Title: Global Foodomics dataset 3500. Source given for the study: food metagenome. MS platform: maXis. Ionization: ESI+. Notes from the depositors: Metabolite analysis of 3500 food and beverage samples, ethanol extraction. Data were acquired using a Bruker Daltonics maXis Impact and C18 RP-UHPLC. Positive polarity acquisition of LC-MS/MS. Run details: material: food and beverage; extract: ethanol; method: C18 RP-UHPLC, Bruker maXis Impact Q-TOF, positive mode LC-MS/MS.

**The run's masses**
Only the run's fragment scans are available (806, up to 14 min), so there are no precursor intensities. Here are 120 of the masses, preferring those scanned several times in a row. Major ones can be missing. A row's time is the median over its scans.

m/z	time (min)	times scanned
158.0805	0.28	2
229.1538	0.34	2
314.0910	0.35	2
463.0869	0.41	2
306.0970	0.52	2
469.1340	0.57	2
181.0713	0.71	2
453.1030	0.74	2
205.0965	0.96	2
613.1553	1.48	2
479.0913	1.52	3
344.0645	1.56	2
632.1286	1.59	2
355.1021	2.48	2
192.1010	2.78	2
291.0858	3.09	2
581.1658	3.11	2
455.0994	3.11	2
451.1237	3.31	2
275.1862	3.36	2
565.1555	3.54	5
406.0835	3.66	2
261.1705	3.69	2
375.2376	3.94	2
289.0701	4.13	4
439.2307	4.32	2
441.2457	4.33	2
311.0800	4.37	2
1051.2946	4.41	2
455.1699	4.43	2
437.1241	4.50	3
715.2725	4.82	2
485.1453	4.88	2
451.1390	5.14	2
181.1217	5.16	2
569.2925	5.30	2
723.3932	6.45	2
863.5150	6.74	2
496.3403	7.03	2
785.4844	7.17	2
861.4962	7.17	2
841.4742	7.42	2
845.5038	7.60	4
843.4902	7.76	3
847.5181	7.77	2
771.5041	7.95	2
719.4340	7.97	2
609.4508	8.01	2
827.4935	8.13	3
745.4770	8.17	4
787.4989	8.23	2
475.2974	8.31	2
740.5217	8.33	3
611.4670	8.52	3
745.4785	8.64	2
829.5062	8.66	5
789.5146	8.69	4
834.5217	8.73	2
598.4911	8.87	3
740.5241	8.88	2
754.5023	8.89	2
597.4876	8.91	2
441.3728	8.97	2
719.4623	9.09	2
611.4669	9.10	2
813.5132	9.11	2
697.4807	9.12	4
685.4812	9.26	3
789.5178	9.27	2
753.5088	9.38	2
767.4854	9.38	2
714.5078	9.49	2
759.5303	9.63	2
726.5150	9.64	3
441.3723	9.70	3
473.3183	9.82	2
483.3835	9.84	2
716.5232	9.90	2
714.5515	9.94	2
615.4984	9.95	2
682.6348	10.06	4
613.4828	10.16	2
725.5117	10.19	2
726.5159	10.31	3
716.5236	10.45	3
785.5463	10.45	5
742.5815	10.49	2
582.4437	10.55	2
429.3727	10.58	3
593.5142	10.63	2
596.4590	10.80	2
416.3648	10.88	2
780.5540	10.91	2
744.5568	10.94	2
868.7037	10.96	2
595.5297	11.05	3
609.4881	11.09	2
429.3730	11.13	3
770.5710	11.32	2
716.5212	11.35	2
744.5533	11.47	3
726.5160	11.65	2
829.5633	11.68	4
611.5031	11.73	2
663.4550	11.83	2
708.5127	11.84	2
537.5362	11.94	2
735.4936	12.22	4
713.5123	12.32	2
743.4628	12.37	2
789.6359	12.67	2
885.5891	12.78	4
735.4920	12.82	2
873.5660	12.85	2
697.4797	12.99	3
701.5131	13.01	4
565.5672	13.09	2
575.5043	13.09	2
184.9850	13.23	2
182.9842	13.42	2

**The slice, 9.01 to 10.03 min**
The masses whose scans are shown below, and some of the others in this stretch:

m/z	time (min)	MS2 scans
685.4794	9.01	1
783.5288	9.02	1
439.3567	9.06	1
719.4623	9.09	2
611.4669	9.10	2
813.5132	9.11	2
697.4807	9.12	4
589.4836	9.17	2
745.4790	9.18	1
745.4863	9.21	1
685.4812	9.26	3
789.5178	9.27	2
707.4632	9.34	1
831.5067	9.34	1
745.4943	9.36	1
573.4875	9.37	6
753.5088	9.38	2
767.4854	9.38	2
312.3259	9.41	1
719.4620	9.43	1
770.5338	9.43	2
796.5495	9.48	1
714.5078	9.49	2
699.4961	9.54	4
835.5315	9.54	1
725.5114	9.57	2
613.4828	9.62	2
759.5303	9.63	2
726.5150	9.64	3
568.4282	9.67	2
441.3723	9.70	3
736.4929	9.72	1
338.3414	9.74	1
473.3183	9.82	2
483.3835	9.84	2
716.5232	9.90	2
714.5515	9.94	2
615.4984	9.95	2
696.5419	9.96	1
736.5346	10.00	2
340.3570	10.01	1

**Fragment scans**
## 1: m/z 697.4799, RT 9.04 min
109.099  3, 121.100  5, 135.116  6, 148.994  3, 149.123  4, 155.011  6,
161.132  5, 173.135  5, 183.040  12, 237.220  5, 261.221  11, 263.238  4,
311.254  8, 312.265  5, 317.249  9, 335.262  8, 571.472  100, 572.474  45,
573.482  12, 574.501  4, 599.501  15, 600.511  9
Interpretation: [M+H]+ of C39H69O8P; a weak lead is CCC=CCC=CCC=CCCCCCCCC(=O)OC(COC(=O)CCCCCCCC=CCCCCCC)COP(=O)(O)OCC or something close to it.
Peak assignments: m/z 599.501 C39H67O4+ (loss of H3PO4); m/z 571.472 C37H63O4+; m/z 317.249 C21H33O2+; m/z 311.254 C19H35O3+; m/z 261.221 C18H29O+; m/z 237.220 C16H29O+; m/z 183.040 C5H12O5P+; m/z 161.132 C12H17+; m/z 135.116 C10H15+; m/z 121.100 C9H13+
Ranked candidates for C39H69O8P [M+H]+: CCC=CCC=CCC=CCCCCCCCC(=O)OC(COC(=O)CCCCCCCC=CCCCCCC)COP(=O)(O)OCC (0.39); CCC=CCC=CCC=CCCCCCCCC(=O)OCC(COP(=O)(O)OCC)OC(=O)CCCCCCCC=CCCCCCC (in silico) (0.05); not listed (0.56)

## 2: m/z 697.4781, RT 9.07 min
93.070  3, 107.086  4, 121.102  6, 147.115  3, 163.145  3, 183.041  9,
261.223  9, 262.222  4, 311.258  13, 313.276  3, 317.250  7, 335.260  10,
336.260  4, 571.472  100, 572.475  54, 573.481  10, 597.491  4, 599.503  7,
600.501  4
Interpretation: [M+H]+ of C39H69O8P; a weak lead is CCC=CCC=CCC=CCCCCCCCC(=O)OC(COC(=O)CCCCCCCC=CCCCCCC)COP(=O)(O)OCC or something close to it. Class: Glycerophospholipids.
Peak assignments: m/z 599.503 C39H67O4+ (loss of H3PO4); m/z 597.491 C39H65O4+; m/z 571.472 C37H63O4+; m/z 335.260 C21H35O3+; m/z 311.258 C19H35O3+; m/z 183.041 C5H12O5P+; m/z 121.102 C9H13+
Ranked candidates for C39H69O8P [M+H]+: CCC=CCC=CCC=CCCCCCCCC(=O)OC(COC(=O)CCCCCCCC=CCCCCCC)COP(=O)(O)OCC (0.39); CCC=CCC=CCC=CCCCCCCCC(=O)OCC(COP(=O)(O)OCC)OC(=O)CCCCCCCC=CCCCCCC (in silico) (0.05); not listed (0.56)

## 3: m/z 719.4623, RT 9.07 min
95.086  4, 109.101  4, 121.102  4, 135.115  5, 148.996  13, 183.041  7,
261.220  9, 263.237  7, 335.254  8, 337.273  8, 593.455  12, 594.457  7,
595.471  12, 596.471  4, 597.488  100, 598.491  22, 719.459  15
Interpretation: Elutes with scan 1, and the two masses fit one molecule, C39H69O8P, as [M+H]+ there and [M+Na]+ here. That would make the ion C39H69NaO8P+.
Peak assignments: m/z 719.459 C39H69NaO8P+ (precursor); m/z 597.488 C37H66NaO4+; m/z 595.471 C37H64NaO4+; m/z 263.237 C18H31O+; m/z 148.996 C2H7NaO4P+; m/z 121.102 C9H13+

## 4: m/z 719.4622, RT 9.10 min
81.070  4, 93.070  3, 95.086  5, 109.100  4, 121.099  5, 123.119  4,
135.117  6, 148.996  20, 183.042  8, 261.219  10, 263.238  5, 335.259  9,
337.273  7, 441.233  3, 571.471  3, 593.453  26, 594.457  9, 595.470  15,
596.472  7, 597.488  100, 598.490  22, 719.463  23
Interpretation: Appears at about the same time as scan 1, and the two masses fit one molecule, C39H69O8P, as [M+H]+ there and [M+Na]+ here. That would make the ion C39H69NaO8P+.
Peak assignments: m/z 719.463 C39H69NaO8P+ (precursor); m/z 597.488 C37H66NaO4+; m/z 595.470 C37H64NaO4+; m/z 335.259 C21H35O3+; m/z 263.238 C18H31O+; m/z 148.996 C2H7NaO4P+; m/z 135.117 C10H15+; m/z 95.086 C7H11+

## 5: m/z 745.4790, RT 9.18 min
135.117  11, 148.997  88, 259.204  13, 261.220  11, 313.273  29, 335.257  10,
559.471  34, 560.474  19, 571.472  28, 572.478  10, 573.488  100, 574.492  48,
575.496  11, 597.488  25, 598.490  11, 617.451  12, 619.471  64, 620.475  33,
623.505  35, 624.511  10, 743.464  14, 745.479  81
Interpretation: Ion C41H71NaO8P+, likely [M+Na]+ of C41H71O8P; structure open.
Peak assignments: m/z 745.479 C41H71NaO8P+ (precursor); m/z 313.273 C19H37O3+; m/z 148.997 C2H7NaO4P+; m/z 135.117 C10H15+
Ranked candidates for C41H71O8P [M+Na]+: CCC=CCC=CCC=CCCCCCCCC(=O)OC(COC(=O)CCCCCCCC=CCC=CCCCCC)COP(=O)(O)OCC (0.47); CCC=CCC=CCC=CCCCCCCCCCC(=O)OC(COC(=O)CCCCCCCC=CCC=CCCC)COP(=O)(O)OCC (0.03); not listed (0.50)

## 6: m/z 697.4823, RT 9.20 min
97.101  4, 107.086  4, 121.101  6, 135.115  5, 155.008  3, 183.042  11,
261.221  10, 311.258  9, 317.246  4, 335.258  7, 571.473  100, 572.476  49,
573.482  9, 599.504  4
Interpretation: [M+H]+ of C39H69O8P; a weak lead is CCC=CCC=CCC=CCCCCCCCC(=O)OC(COC(=O)CCCCCCCC=CCCCCCC)COP(=O)(O)OCC or something close to it. Class: Glycerophospholipids.
Peak assignments: m/z 571.473 C37H63O4+; m/z 335.258 C21H35O3+; m/z 311.258 C19H35O3+; m/z 261.221 C18H29O+; m/z 135.115 C10H15+; m/z 121.101 C9H13+
Ranked candidates for C39H69O8P [M+H]+: CCC=CCC=CCC=CCCCCCCCC(=O)OC(COC(=O)CCCCCCCC=CCCCCCC)COP(=O)(O)OCC (0.39); CCC=CCC=CCC=CCCCCCCCC(=O)OCC(COP(=O)(O)OCC)OC(=O)CCCCCCCC=CCCCCCC (in silico) (0.05); not listed (0.56)

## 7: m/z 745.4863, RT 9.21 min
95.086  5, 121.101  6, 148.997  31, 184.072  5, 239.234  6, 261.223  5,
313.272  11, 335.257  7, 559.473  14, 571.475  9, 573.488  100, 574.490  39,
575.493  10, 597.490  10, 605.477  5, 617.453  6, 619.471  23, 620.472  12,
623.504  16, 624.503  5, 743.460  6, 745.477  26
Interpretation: Fragments with one fitting formula: 121.101 C9H13+, 95.086 C7H11+. Formula: undetermined. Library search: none.

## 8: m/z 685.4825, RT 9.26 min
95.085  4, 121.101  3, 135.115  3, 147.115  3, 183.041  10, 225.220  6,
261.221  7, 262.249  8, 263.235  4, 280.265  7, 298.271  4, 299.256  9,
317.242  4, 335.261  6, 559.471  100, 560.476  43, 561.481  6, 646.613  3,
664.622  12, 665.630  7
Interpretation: [M+H]+ of C38H69O8P; a weak lead is CCC=CCC=CCC=CCCCCCCCC(=O)OC(COC(=O)CCCCCCCCCCCCCC)COP(=O)(O)OCC or something close to it. Class: Glycerophospholipids.
Peak assignments: m/z 559.471 C36H63O4+; m/z 299.256 C18H35O3+; m/z 261.221 C18H29O+; m/z 225.220 C15H29O+; m/z 183.041 C5H12O5P+

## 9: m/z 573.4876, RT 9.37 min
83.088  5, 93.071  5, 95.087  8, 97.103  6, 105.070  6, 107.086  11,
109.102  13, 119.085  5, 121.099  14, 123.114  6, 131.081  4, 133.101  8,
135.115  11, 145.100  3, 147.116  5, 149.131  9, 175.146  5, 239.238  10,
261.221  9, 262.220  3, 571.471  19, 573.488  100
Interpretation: Ion formula probably C37H65O4+.
Peak assignments: m/z 573.488 C37H65O4+ (precursor); m/z 261.221 C18H29O+; m/z 239.238 C16H31O+; m/z 175.146 C13H19+; m/z 149.131 C11H17+; m/z 147.116 C11H15+; m/z 145.100 C11H13+; m/z 135.115 C10H15+; m/z 133.101 C10H13+; m/z 119.085 C9H11+; m/z 109.102 C8H13+; m/z 107.086 C8H11+; m/z 105.070 C8H9+

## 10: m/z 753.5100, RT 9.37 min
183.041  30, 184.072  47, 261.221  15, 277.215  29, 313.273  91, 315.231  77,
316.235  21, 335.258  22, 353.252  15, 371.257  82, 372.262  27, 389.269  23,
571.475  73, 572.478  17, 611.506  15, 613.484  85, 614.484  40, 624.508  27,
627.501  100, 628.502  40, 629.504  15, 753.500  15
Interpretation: Formula: undetermined. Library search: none.

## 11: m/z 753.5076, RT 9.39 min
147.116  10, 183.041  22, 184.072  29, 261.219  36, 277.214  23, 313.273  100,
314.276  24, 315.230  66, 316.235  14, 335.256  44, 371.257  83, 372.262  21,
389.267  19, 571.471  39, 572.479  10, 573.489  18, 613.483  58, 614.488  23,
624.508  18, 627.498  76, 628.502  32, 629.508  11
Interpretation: Ion formula probably C42H74O9P+. This ion alone may not settle the call.
Peak assignments: m/z 573.489 C37H65O4+; m/z 571.471 C37H63O4+; m/z 389.267 C24H37O4+; m/z 335.256 C21H35O3+; m/z 315.230 C21H31O2+; m/z 313.273 C19H37O3+; m/z 277.214 C18H29O2+; m/z 261.219 C18H29O+; m/z 183.041 C5H12O5P+; m/z 147.116 C11H15+

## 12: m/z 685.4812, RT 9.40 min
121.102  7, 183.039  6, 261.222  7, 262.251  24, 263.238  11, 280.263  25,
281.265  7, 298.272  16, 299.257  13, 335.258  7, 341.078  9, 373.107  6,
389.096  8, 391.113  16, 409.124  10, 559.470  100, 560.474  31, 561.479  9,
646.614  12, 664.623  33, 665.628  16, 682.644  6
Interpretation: The ion is C38H70O8P+. This ion alone may not settle the call.

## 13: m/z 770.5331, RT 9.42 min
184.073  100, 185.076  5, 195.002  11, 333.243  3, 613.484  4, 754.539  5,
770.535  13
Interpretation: A weak lead: PC 34:4;O, C42H76NO9P, [M+H]+.
Peak assignments: m/z 770.535 C42H77NO9P+ (precursor); m/z 184.073 C5H15NO4P+

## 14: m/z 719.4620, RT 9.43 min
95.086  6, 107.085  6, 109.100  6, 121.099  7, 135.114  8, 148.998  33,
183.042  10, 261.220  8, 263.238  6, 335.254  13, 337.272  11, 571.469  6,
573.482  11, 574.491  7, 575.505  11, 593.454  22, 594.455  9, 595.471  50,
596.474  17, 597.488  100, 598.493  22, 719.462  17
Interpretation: Ion formula probably C39H69NaO8P+.
Peak assignments: m/z 719.462 C39H69NaO8P+ (precursor); m/z 597.488 C37H66NaO4+; m/z 595.471 C37H64NaO4+; m/z 575.505 C37H67O4+; m/z 263.238 C18H31O+; m/z 261.220 C18H29O+; m/z 148.998 C2H7NaO4P+; m/z 109.100 C8H13+; m/z 107.085 C8H11+; m/z 95.086 C7H11+

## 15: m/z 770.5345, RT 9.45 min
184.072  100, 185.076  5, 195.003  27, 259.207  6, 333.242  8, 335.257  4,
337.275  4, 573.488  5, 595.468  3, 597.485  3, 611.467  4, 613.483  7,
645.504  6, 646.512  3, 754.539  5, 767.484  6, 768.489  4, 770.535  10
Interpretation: Probably PC 34:4;O, C42H76NO9P, as [M+H]+.
Peak assignments: m/z 770.535 C42H77NO9P+ (precursor); m/z 645.504 C40H69O6+; m/z 573.488 C37H65O4+; m/z 335.257 C21H35O3+; m/z 333.242 C21H33O3+; m/z 259.207 C18H27O+; m/z 184.072 C5H15NO4P+

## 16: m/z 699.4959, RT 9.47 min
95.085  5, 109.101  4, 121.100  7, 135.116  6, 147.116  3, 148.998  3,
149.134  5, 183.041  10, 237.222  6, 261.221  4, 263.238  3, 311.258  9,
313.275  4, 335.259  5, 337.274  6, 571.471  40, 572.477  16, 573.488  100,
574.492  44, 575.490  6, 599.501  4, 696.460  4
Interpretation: Ion C39H72O8P+, likely [M+H]+ of C39H71O8P; structure open.
Peak assignments: m/z 599.501 C39H67O4+; m/z 573.488 C37H65O4+; m/z 571.471 C37H63O4+; m/z 337.274 C21H37O3+; m/z 335.259 C21H35O3+; m/z 311.258 C19H35O3+; m/z 261.221 C18H29O+; m/z 237.222 C16H29O+; m/z 183.041 C5H12O5P+; m/z 135.116 C10H15+; m/z 121.100 C9H13+; m/z 109.101 C8H13+; m/z 95.085 C7H11+

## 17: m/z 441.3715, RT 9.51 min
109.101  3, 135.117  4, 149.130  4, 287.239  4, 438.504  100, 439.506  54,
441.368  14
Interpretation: The ion is C30H49O2+. This scan alone may not settle the call. Much of the strong signal is not assigned to this ion.

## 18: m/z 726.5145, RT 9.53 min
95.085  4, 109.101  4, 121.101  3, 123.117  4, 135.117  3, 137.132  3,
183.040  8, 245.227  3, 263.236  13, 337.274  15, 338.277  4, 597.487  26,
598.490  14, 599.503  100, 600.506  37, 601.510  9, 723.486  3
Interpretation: [M+H]+ of C41H73O8P; a weak lead is CCC=CCC=CCC=CCCCCCC(=O)OC(COC(=O)CCCCCCCCCC=CCCCCCCCC)COP(=O)(O)OCC or something close to it. What was isolated is the M+1 isotope of that ion.

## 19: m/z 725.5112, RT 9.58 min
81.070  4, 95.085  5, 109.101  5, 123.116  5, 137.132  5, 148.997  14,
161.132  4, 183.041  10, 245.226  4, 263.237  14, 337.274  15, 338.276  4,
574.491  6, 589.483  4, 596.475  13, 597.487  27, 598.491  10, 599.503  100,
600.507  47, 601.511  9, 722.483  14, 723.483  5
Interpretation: Ion C41H74O8P+, likely [M+H]+ of C41H73O8P; structure open.
Peak assignments: m/z 599.503 C39H67O4+; m/z 589.483 C37H65O5+; m/z 337.274 C21H37O3+; m/z 263.237 C18H31O+; m/z 183.041 C5H12O5P+; m/z 137.132 C10H17+; m/z 123.116 C9H15+; m/z 109.101 C8H13+; m/z 95.085 C7H11+

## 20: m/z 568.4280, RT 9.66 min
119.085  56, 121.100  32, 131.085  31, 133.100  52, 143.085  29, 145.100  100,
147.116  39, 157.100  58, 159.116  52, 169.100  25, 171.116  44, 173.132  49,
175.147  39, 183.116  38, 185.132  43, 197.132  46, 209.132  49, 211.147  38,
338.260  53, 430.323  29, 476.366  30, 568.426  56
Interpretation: Fragments with one fitting formula: 171.116 C13H15+. Formula: undetermined. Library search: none.

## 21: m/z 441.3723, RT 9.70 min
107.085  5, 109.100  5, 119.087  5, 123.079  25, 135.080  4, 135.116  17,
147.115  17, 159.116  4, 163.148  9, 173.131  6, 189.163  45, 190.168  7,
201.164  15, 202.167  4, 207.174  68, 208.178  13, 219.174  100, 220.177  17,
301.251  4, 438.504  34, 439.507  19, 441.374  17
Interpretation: Ion C30H49O2+, likely [M+H]+ of C30H48O2; structure open.
Peak assignments: m/z 441.374 C30H49O2+ (precursor); m/z 301.251 C21H33O+; m/z 219.174 C15H23O+; m/z 207.174 C14H23O+; m/z 201.164 C15H21+; m/z 189.163 C14H21+; m/z 173.131 C13H17+; m/z 163.148 C12H19+; m/z 159.116 C12H15+; m/z 147.115 C11H15+; m/z 135.116 C10H15+; m/z 135.080 C9H11O+; m/z 123.079 C8H11O+; m/z 109.100 C8H13+; m/z 107.085 C8H11+

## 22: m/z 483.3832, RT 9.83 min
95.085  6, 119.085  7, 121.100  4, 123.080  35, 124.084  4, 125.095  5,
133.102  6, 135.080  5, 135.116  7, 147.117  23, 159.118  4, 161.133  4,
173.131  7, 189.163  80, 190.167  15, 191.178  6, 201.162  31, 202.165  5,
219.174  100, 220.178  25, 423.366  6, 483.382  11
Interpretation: Ion C32H51O3+, likely [M+H]+ of C32H50O3; structure open.
Peak assignments: m/z 483.382 C32H51O3+ (precursor); m/z 219.174 C15H23O+; m/z 201.162 C15H21+; m/z 191.178 C14H23+; m/z 189.163 C14H21+; m/z 173.131 C13H17+; m/z 161.133 C12H17+; m/z 147.117 C11H15+; m/z 135.116 C10H15+; m/z 135.080 C9H11O+; m/z 133.102 C10H13+; m/z 125.095 C8H13O+; m/z 123.080 C8H11O+; m/z 121.100 C9H13+; m/z 119.085 C9H11+; m/z 95.085 C7H11+

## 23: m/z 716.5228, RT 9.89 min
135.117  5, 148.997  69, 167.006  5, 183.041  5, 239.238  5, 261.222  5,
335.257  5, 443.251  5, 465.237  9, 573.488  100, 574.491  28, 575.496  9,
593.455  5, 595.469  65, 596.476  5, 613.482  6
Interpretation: Ion formula probably C39H75NO8P+.
Peak assignments: m/z 596.476 C35H67NO4P+; m/z 595.469 C32H68O7P+; m/z 593.455 C32H66O7P+; m/z 573.488 C37H65O4+; m/z 443.251 C23H40O6P+; m/z 335.257 C21H35O3+; m/z 261.222 C18H29O+; m/z 239.238 C16H31O+; m/z 183.041 C5H12O5P+; m/z 135.117 C10H15+

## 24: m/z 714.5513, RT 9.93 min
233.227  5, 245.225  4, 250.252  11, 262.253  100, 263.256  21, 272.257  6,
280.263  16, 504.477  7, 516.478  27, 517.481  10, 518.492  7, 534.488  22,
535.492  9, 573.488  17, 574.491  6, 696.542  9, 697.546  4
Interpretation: A weak lead: HexCer 34:2;O3, C40H75NO9, [M+H]+.
Peak assignments: m/z 696.542 C40H74NO8+ (loss of H2O); m/z 573.488 C37H65O4+; m/z 534.488 C34H64NO3+; m/z 518.492 C34H64NO2+; m/z 516.478 C34H62NO2+; m/z 504.477 C33H62NO2+; m/z 280.263 C18H34NO+; m/z 272.257 C16H34NO2+; m/z 262.253 C18H32N+; m/z 250.252 C17H32N+; m/z 233.227 C17H29+

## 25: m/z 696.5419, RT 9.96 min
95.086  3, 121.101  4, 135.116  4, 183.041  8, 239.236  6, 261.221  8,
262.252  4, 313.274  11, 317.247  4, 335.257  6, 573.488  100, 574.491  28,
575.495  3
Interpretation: Comes out with scan 24, and together they fit one molecule, C40H75NO9, as [M+H]+ there and [M+H-H2O]+ here. That would make the ion C40H74NO8+.
Peak assignments: m/z 573.488 C37H65O4+; m/z 335.257 C21H35O3+; m/z 313.274 C19H37O3+; m/z 261.221 C18H29O+; m/z 239.236 C16H31O+; m/z 135.116 C10H15+

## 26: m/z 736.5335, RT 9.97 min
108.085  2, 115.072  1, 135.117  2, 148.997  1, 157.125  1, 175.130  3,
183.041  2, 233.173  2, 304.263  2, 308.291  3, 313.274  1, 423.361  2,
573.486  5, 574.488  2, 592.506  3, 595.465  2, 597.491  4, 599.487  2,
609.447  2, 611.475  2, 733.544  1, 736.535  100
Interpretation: Comes out with scan 24, and together they fit one molecule, C40H75NO9, as [M+H]+ there and [M+Na]+ here. A weak lead: HexCer 34:2;O3, C40H75NO9, [M+Na]+. This scan alone may not settle the call.
Peak assignments: m/z 736.535 C40H75NNaO9+ (precursor); m/z 423.361 C28H48NaO+; m/z 313.274 C19H37O3+; m/z 233.173 C12H25O4+; m/z 135.117 C10H15+

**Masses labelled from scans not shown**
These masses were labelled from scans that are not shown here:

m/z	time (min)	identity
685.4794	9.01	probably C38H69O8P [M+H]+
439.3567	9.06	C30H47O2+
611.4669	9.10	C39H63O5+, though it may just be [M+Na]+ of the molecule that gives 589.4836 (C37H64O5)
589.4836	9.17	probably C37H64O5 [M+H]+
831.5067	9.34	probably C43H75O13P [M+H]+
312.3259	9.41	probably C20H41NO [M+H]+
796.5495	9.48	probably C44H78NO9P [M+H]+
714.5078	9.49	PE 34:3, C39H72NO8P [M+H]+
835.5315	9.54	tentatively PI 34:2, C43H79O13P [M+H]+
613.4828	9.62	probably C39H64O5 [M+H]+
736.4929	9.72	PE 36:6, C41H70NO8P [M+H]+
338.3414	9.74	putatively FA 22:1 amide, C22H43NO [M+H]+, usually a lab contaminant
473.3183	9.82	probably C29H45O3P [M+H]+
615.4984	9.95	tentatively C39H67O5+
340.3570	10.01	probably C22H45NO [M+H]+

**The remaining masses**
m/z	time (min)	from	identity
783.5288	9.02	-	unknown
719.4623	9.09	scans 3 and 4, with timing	probably [M+Na]+ of the molecule that gives 697.4807 (C39H69O8P)
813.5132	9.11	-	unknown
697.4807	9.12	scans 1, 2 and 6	tentatively CCC=CCC=CCC=CCCCCCCCC(=O)OC(COC(=O)CCCCCCCC=CCCCCCC)COP(=O)(O)OCC or an isomer, C39H69O8P [M+H]+
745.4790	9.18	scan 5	probably C41H71O8P [M+Na]+
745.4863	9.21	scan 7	unknown
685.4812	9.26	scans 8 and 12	tentatively CCC=CCC=CCC=CCCCCCCCC(=O)OC(COC(=O)CCCCCCCCCCCCCC)COP(=O)(O)OCC or an isomer, C38H69O8P [M+H]+
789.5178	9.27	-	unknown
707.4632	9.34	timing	probably [M+Na]+ of the molecule that gives 685.4812 (C38H69O8P)
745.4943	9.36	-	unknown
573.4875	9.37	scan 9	tentatively C37H65O4+
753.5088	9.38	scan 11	tentatively C42H74O9P+
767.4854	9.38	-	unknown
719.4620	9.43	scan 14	tentatively C39H69NaO8P+
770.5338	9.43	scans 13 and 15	likely PC 34:4;O, C42H76NO9P [M+H]+
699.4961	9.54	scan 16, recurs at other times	probably C39H71O8P [M+H]+ (perhaps background, or a peak's tail)
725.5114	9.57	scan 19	probably C41H73O8P [M+H]+
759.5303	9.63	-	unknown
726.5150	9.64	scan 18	perhaps an isotope peak of C41H74O8P+
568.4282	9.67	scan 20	unknown
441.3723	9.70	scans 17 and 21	probably C30H48O2 [M+H]+
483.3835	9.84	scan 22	probably C32H50O3 [M+H]+
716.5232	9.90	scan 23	tentatively C39H75NO8P+
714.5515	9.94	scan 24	tentatively HexCer 34:2;O3, C40H75NO9 [M+H]+
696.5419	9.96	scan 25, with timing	probably [M+H-H2O]+ of the molecule that gives 714.5515 (tentatively HexCer 34:2;O3)
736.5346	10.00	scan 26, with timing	probably [M+Na]+ of the molecule that gives 714.5515 (tentatively HexCer 34:2;O3)

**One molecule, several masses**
- At 9.12 min, 2 masses probably come from one molecule, tentatively CCC=CCC=CCC=CCCCCCCCC(=O)OC(COC(=O)CCCCCCCC=CCCCCCC)COP(=O)(O)OCC or an isomer (C39H69O8P): 697.4807 [M+H]+ and 719.4623 [M+Na]+.
- At 9.26 min, 2 masses probably come from one molecule, tentatively CCC=CCC=CCC=CCCCCCCCC(=O)OC(COC(=O)CCCCCCCCCCCCCC)COP(=O)(O)OCC or an isomer (C38H69O8P): 685.4812 [M+H]+ and 707.4632 [M+Na]+.
- At 9.94 min, 3 masses probably come from one molecule, tentatively HexCer 34:2;O3 (C40H75NO9): 714.5515 [M+H]+, 736.5346 [M+Na]+ and 696.5419 [M+H-H2O]+.